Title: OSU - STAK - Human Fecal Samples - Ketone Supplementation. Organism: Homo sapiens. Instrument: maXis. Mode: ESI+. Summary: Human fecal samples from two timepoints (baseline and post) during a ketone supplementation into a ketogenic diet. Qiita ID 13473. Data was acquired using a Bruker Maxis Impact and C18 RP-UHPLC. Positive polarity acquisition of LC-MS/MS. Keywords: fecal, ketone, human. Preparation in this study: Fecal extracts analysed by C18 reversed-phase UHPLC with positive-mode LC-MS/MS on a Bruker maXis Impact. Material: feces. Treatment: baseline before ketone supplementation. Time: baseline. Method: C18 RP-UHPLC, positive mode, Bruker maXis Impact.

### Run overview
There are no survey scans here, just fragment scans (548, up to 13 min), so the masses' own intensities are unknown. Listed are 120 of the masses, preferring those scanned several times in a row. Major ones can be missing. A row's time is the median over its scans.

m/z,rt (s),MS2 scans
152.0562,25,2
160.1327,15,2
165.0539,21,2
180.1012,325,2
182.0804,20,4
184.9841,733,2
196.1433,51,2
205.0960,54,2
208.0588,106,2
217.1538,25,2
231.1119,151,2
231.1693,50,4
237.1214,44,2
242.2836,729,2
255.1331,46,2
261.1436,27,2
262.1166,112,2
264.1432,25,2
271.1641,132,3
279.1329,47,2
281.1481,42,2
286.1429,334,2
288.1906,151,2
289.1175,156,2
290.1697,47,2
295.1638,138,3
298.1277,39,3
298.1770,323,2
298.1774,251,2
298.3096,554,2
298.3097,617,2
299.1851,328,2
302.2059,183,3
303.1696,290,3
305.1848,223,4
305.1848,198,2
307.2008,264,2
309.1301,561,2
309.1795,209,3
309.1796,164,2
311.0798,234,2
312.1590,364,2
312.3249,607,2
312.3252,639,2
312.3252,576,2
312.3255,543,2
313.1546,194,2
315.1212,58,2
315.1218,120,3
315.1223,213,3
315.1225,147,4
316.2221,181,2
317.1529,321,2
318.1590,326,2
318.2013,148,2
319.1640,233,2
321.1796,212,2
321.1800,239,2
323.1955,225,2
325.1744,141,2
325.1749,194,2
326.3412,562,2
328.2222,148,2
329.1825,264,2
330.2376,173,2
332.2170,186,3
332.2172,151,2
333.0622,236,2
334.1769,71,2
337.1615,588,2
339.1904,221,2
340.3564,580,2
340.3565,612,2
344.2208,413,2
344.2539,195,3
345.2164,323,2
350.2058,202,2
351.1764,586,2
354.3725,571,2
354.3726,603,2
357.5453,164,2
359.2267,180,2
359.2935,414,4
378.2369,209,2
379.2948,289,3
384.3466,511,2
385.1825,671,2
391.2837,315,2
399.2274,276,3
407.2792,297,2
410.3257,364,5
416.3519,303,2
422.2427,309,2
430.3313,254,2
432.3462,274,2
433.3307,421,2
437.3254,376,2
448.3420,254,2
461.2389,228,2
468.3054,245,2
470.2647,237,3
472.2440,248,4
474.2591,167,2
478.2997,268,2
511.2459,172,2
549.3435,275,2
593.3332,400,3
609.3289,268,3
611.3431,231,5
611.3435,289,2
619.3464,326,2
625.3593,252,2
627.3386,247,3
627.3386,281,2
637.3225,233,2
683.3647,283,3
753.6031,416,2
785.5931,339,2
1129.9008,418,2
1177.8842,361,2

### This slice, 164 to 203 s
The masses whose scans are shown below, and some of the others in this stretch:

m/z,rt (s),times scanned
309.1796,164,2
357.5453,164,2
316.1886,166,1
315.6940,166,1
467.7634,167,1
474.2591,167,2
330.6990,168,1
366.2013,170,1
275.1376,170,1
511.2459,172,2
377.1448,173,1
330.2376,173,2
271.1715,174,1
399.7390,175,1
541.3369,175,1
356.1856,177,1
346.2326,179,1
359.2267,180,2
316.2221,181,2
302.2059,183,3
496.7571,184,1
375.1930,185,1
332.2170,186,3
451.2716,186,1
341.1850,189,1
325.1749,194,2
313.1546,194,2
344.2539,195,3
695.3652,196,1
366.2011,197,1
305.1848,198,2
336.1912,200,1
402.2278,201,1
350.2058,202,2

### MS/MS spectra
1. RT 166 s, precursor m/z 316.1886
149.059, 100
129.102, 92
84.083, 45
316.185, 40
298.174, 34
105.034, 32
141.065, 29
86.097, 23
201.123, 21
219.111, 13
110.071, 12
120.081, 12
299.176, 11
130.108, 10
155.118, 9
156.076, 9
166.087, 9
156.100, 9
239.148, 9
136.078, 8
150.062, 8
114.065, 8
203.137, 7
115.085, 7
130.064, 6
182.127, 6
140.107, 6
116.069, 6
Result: Best ion formula, uncertain: C19H26NO3+. This spectrum alone may not be enough to confirm it.

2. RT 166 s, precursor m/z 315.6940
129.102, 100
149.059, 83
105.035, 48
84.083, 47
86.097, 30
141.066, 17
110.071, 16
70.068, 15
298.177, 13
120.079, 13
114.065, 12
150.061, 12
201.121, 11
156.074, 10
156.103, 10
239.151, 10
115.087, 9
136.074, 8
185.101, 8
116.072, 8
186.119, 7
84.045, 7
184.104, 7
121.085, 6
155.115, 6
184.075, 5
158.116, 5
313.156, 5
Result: Small ions: 115.087 C5H11N2O+, 114.065 C4H8N3O+, 86.097 C5H12N+, 84.045 C4H6NO+.

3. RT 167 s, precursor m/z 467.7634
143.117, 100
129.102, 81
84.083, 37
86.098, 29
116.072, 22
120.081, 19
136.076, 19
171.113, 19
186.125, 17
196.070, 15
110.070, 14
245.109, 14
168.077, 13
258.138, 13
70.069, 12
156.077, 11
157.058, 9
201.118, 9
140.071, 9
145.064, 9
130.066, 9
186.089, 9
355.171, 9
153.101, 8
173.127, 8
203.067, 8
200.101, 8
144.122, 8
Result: Small ions: 140.071 C7H10NO2+, 136.076 C8H10NO+, 120.081 C8H10N+. Possible markers: 136.076 (tyrosine immonium), 120.081 (phenylalanine immonium).

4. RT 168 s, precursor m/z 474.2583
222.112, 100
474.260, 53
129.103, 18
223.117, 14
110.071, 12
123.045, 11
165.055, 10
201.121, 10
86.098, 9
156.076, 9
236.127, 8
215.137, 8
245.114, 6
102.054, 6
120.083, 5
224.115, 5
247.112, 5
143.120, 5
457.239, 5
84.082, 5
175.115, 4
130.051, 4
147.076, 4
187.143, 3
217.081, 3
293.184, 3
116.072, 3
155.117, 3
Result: Likely Di-dihydrocaffeoyl spermidine, O=C(CCc1ccc(O)c(O)c1)NCCCCNCCCNC(=O)CCc1ccc(O)c(O)c1 (C25H35N3O6, [M+H]+). A better scan would help confirm this.
Possible structures for C25H35N3O6 [M+H]+ (probability):
Di-dihydrocaffeoyl spermidine, O=C(CCc1ccc(O)c(O)c1)NCCCCNCCCNC(=O)CCc1ccc(O)c(O)c1: 0.77
NCCCCN(CCCNC(=O)CCc1ccc(O)c(O)c1)C(=O)CCc1ccc(O)c(O)c1: 0.05
NCCCNCCCCN(C(=O)CCc1ccc(O)c(O)c1)C(=O)CCc1ccc(O)c(O)c1: 0.03
NCCCN(CCCCNC(=O)CCc1ccc(O)c(O)c1)C(=O)CCc1ccc(O)c(O)c1: 0.03
none of these: 0.12
Peak formulas, by exact mass:
474.260 C25H36N3O6+ precursor
247.112 C18H15O+
245.114 C10H17N2O5+
236.127 C13H18NO3+ from *CCCCNC(=O)CCc1ccc(O)c(O)c1
222.112 C12H16NO3+ from *CCCNC(=O)CCc1ccc(O)c(O)c1
215.137 C10H19N2O3+
165.055 C9H9O3+ from *C(=O)CCc1ccc(O)c(O)c1
156.076 C6H10N3O2+
129.103 C6H13N2O+
123.045 C7H7O2+ from *Cc1ccc(O)c(O)c1
110.071 C5H8N3+
102.054 C4H8NO2+
84.082 C5H10N+

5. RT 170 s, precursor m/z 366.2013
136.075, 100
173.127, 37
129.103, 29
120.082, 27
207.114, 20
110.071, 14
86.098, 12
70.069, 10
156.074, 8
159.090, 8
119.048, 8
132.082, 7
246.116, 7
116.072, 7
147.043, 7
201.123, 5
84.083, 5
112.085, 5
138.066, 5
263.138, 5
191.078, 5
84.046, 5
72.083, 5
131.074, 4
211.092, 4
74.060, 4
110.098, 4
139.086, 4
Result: Likely formula C18H27N3O5 ([M+H]+, ion C18H28N3O5+).
Possible structures for C18H27N3O5 [M+H]+ (probability):
Ala-Tyr-Leu, CC(C)CC(NC(=O)C(Cc1ccc(O)cc1)NC(=O)C(C)N)C(=O)O: 0.05
Ala-Tyr-Ile, CCC(C)C(NC(=O)C(Cc1ccc(O)cc1)NC(=O)C(C)N)C(=O)O: 0.04
Tyr-Ala-Leu, CC(C)CC(NC(=O)C(C)NC(=O)C(N)Cc1ccc(O)cc1)C(=O)O: 0.04
none of these: 0.87
Peak formulas, by exact mass:
263.138 C14H19N2O3+
207.114 C11H15N2O2+
201.123 C9H17N2O3+
159.090 C10H11N2+
139.086 C7H11N2O+
138.066 C6H8N3O+
136.075 C8H10NO+
129.103 C6H13N2O+
119.048 C8H7O+
110.071 C5H8N3+
74.060 C3H8NO+

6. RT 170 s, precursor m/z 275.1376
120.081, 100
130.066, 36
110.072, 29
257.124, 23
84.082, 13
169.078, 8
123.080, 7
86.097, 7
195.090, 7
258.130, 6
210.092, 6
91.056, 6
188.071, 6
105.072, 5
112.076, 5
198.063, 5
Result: Best ion formula, uncertain: C15H19N2O3+. A better scan would help confirm this.
Peak formulas, by exact mass:
210.092 C14H12NO+
195.090 C13H11N2+
188.071 C11H10NO2+
123.080 C8H11O+
120.081 C8H10N+

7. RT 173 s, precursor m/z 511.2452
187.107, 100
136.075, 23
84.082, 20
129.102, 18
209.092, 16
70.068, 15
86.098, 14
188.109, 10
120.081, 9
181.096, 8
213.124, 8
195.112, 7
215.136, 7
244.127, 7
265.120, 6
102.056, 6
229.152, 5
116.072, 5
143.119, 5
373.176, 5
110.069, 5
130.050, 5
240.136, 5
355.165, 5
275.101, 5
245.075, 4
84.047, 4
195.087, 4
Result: Small ions: 130.050 C5H8NO3+, 120.081 C8H10N+.

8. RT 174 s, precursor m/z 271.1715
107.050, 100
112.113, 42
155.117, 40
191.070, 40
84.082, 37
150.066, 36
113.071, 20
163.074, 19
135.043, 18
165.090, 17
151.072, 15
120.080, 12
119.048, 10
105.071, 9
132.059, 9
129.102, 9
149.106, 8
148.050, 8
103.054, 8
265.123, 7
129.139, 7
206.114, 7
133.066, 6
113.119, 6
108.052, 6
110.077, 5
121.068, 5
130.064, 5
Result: Small ions: 107.050 C7H7O+.

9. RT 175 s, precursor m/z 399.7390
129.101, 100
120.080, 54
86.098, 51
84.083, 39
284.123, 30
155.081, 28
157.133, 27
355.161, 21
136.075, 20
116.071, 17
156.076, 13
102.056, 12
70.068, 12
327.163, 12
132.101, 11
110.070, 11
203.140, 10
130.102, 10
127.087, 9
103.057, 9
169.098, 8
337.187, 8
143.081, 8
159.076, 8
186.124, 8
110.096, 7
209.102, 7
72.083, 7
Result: Small ions: 159.076 C6H11N2O3+, 143.081 C6H11N2O2+, 127.087 C6H11N2O+, 120.080 C8H10N+, 116.071 C5H10NO2+, 110.096 C7H12N+. Possible markers: 120.080 (phenylalanine immonium).

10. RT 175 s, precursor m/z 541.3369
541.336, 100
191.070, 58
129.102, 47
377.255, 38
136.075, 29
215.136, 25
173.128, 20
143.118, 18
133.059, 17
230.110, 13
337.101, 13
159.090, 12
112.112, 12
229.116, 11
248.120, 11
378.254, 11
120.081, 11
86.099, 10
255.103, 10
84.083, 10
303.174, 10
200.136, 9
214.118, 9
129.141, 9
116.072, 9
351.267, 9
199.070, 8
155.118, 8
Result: Small ions: 155.118 C8H15N2O+, 143.118 C7H15N2O+, 120.081 C8H10N+, 112.112 C7H14N+. Possible markers: 120.081 (phenylalanine immonium).

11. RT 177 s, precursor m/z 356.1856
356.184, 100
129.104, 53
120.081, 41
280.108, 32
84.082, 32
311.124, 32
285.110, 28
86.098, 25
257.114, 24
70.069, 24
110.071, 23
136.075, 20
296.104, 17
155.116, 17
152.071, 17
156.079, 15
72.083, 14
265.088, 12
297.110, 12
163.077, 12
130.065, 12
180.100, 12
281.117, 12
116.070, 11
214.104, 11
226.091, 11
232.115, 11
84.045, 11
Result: Ion formula C21H26NO4+; adduct and structure open. A better scan would help confirm this.

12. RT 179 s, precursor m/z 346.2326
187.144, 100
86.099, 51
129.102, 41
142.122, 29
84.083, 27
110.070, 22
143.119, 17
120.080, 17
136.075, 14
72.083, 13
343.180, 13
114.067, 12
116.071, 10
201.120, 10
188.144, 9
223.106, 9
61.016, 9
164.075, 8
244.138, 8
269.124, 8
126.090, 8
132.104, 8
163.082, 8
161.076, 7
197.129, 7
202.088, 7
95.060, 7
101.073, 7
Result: Best ion formula, uncertain: C16H32N3O5+.
Possible structures for C16H31N3O5 [M+H]+ (probability):
Thr-Ile-Ile, CCC(C)C(NC(=O)C(NC(=O)C(N)C(C)O)C(C)CC)C(=O)O: 0.23
Thr-Leu-Leu, CC(C)CC(NC(=O)C(CC(C)C)NC(=O)C(N)C(C)O)C(=O)O: 0.13
Thr-Ile-Leu, CCC(C)C(NC(=O)C(N)C(C)O)C(=O)NC(CC(C)C)C(=O)O: 0.08
Thr-Leu-Ile, CCC(C)C(NC(=O)C(CC(C)C)NC(=O)C(N)C(C)O)C(=O)O: 0.07
none of these: 0.49
Peak formulas, by exact mass:
197.129 C10H17N2O2+
187.144 C9H19N2O2+
143.119 C7H15N2O+
142.122 C8H16NO+
136.075 C8H10NO+
129.102 C6H13N2O+
126.090 C7H12NO+
120.080 C8H10N+
116.071 C5H10NO2+
114.067 C4H8N3O+
110.070 C5H8N3+
95.060 C5H7N2+

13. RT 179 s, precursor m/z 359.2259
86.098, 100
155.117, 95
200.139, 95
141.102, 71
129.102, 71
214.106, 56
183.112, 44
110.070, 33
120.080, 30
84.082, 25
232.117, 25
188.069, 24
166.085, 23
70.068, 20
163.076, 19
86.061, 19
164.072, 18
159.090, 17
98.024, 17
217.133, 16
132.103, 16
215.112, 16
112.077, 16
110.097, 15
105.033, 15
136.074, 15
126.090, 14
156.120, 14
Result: Best ion formula, uncertain: C16H31N4O5+.
Peak formulas, by exact mass:
232.117 C10H18NO5+
217.133 C13H17N2O+
214.106 C10H16NO4+
200.139 C9H18N3O2+
188.069 C9H8N4O+•
183.112 C9H15N2O2+
166.085 C9H12NO2+
163.076 C10H11O2+
155.117 C8H15N2O+
141.102 C7H13N2O+
136.074 C6H8N4+•
129.102 C6H13N2O+
126.090 C7H12NO+
120.080 C8H10N+
110.097 C7H12N+
110.070 C5H8N3+
105.033 C7H5O+

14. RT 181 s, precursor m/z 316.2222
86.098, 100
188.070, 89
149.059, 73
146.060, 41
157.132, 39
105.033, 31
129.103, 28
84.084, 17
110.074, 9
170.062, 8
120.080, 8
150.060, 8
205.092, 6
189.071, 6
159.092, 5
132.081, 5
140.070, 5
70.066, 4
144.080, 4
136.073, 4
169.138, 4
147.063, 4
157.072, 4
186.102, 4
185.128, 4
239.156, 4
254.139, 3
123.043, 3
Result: Best ion formula, uncertain: C15H30N3O4+.

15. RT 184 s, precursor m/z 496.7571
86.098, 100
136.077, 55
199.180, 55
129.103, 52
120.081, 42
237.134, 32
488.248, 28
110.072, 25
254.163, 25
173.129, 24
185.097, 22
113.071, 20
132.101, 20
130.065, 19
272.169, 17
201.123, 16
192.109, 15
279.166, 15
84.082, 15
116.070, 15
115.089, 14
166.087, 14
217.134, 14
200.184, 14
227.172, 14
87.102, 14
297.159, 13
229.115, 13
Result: Small ions: 166.087 C9H12NO2+, 130.065 C9H8N+, 129.103 C6H13N2O+, 120.081 C8H10N+, 116.070 C5H10NO2+, 113.071 C5H9N2O+. Possible markers: 130.065 (indole methylene), 120.081 (phenylalanine immonium).

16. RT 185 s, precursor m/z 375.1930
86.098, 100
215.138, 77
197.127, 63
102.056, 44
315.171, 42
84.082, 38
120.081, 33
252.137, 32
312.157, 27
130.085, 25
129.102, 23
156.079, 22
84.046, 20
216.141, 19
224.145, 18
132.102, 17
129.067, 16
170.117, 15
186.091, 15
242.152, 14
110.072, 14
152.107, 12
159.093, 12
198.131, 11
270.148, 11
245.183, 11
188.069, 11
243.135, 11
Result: Best ion formula, uncertain: C20H27N2O5+.
Peak formulas, by exact mass:
315.171 C18H23N2O3+
312.157 C19H22NO3+
270.148 C17H20NO2+
252.137 C17H18NO+
215.138 C10H19N2O3+
197.127 C10H17N2O2+
188.069 C11H10NO2+
186.091 C12H12NO+
170.117 C9H16NO2+
152.107 C9H14NO+
132.102 C6H14NO2+
130.085 C6H12NO2+
129.102 C6H13N2O+
120.081 C8H10N+
102.056 C4H8NO2+

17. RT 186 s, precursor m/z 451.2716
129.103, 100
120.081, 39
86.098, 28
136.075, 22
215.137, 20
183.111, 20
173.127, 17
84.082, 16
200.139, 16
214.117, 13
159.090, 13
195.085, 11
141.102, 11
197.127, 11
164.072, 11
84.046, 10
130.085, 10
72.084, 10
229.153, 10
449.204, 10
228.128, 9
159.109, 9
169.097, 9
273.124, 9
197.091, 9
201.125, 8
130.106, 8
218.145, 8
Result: Small ions: 141.102 C7H13N2O+, 129.103 C6H13N2O+, 120.081 C8H10N+. Possible markers: 120.081 (phenylalanine immonium).

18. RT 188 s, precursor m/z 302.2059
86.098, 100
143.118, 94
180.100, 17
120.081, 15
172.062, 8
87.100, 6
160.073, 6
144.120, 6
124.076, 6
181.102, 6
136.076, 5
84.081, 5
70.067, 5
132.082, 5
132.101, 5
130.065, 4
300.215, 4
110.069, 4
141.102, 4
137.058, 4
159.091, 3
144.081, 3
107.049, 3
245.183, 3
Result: Ion formula C14H28N3O4+; adduct and structure open. A better scan would help confirm this.

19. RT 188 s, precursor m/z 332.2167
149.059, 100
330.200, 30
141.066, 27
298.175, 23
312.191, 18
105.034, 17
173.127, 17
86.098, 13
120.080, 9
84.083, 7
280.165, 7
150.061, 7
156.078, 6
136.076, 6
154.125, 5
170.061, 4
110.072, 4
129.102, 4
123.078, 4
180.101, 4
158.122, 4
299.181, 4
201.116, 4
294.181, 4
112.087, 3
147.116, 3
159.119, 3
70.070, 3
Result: Likely formula C15H29N3O5 ([M+H]+, ion C15H30N3O5+). A better scan would help confirm this.
Possible structures for C15H29N3O5 [M+H]+ (probability):
Ser-Leu-Leu, CC(C)CC(NC(=O)C(CC(C)C)NC(=O)C(N)CO)C(=O)O: 0.14
Ser-Ile-Leu, CCC(C)C(NC(=O)C(N)CO)C(=O)NC(CC(C)C)C(=O)O: 0.04
Ser-Leu-Ile, CCC(C)C(NC(=O)C(CC(C)C)NC(=O)C(N)CO)C(=O)O: 0.04
Ser-Ile-Ile, CCC(C)C(NC(=O)C(NC(=O)C(N)CO)C(C)CC)C(=O)O: 0.03
none of these: 0.75
Peak formulas, by exact mass:
298.175 C14H24N3O4+
280.165 C14H22N3O3+
173.127 C8H17N2O2+
149.059 C9H9O2+
141.066 C6H9N2O2+
136.076 C8H10NO+
129.102 C6H13N2O+
120.080 C8H10N+
110.072 C5H8N3+
105.034 C7H5O+

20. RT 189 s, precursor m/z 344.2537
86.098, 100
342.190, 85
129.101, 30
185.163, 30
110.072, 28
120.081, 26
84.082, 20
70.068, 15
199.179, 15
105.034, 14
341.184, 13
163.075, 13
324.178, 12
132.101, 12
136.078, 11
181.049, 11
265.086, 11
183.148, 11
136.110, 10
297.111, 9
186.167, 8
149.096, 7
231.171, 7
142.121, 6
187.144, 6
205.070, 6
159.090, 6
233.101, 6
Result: Ion formula C17H34N3O4+; adduct and structure open. A better scan would help confirm this.

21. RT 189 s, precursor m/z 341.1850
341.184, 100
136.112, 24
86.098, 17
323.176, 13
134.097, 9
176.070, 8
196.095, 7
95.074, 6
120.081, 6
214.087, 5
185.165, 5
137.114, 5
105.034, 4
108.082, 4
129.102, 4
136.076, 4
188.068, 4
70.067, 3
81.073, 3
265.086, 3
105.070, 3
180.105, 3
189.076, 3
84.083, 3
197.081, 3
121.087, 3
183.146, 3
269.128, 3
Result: Likely formula C20H24N2O3 ([M+H]+, ion C20H25N2O3+).
Possible structures for C20H24N2O3 [M+H]+ (probability):
Quinine N-Oxide, C=CC1C[N+]2([O-])CCC1CC2C(O)c1ccnc2ccc(OC)cc12: 0.36
C=CC1CN2CCC1CC2C(O)c1cc[n+]([O-])c2ccc(OC)cc12: 0.11
C=CC1CN2CCC1CC2C(O)c1cc(=O)[nH]c2ccc(OC)cc12: 0.06
none of these: 0.47
Peak formulas, by exact mass:
341.184 C20H25N2O3+ precursor
323.176 C20H23N2O2+
269.128 C16H17N2O2+
196.095 C10H14NO3+
176.070 C10H10NO2+
136.112 C9H14N+
136.076 C8H10NO+
134.097 C9H12N+
129.102 C6H13N2O+
120.081 C8H10N+
105.070 C8H9+
105.034 C7H5O+

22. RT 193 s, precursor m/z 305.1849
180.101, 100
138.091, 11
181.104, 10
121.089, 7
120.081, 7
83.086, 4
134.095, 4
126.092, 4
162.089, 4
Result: Candidate ion formulas, none certain: C17H25N2O3+, score 0.59. Top candidate: [M+H]+ of C17H24N2O3. Under C17H25N2O3+: fragments: 180.101 C10H14NO2+, 138.091 C8H12NO+, 120.081 C8H10N+.

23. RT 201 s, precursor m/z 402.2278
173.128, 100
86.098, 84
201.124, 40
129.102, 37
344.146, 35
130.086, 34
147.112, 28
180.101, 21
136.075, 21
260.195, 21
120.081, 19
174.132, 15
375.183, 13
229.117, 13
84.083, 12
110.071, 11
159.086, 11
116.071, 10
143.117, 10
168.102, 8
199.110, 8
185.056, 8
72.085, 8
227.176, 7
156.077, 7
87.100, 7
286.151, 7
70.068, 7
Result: Small ions: 147.112 C6H15N2O2+, 130.086 C6H12NO2+, 120.081 C8H10N+, 116.071 C5H10NO2+. Possible markers: 120.081 (phenylalanine immonium).

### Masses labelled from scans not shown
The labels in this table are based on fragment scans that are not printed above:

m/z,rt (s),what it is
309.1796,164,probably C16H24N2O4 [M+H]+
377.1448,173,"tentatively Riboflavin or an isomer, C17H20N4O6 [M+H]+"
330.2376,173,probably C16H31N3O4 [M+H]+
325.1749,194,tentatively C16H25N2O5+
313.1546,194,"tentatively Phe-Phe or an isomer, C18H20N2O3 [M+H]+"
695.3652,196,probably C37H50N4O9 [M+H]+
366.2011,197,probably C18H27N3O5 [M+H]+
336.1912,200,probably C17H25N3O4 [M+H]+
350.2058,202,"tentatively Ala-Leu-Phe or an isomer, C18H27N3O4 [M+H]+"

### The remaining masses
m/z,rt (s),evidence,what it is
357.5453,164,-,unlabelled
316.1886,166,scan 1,tentatively C19H26NO3+
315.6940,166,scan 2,unlabelled
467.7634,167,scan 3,unlabelled
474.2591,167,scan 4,"likely Di-dihydrocaffeoyl spermidine, C25H35N3O6 [M+H]+"
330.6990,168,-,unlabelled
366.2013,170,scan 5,probably C18H27N3O5 [M+H]+
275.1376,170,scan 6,tentatively C15H19N2O3+
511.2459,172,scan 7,unlabelled
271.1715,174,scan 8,unlabelled
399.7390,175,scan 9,unlabelled
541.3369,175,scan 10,unlabelled
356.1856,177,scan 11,probably C21H26NO4+
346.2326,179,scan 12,tentatively C16H32N3O5+
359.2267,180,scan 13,tentatively C16H31N4O5+
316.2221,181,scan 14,tentatively C15H30N3O4+
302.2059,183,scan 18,probably C14H28N3O4+
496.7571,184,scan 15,unlabelled
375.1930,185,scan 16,tentatively C20H27N2O5+
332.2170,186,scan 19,probably C15H29N3O5 [M+H]+
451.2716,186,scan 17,unlabelled
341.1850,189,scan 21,probably C20H24N2O3 [M+H]+
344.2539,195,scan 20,probably C17H34N3O4+
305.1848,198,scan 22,unlabelled
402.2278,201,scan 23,unlabelled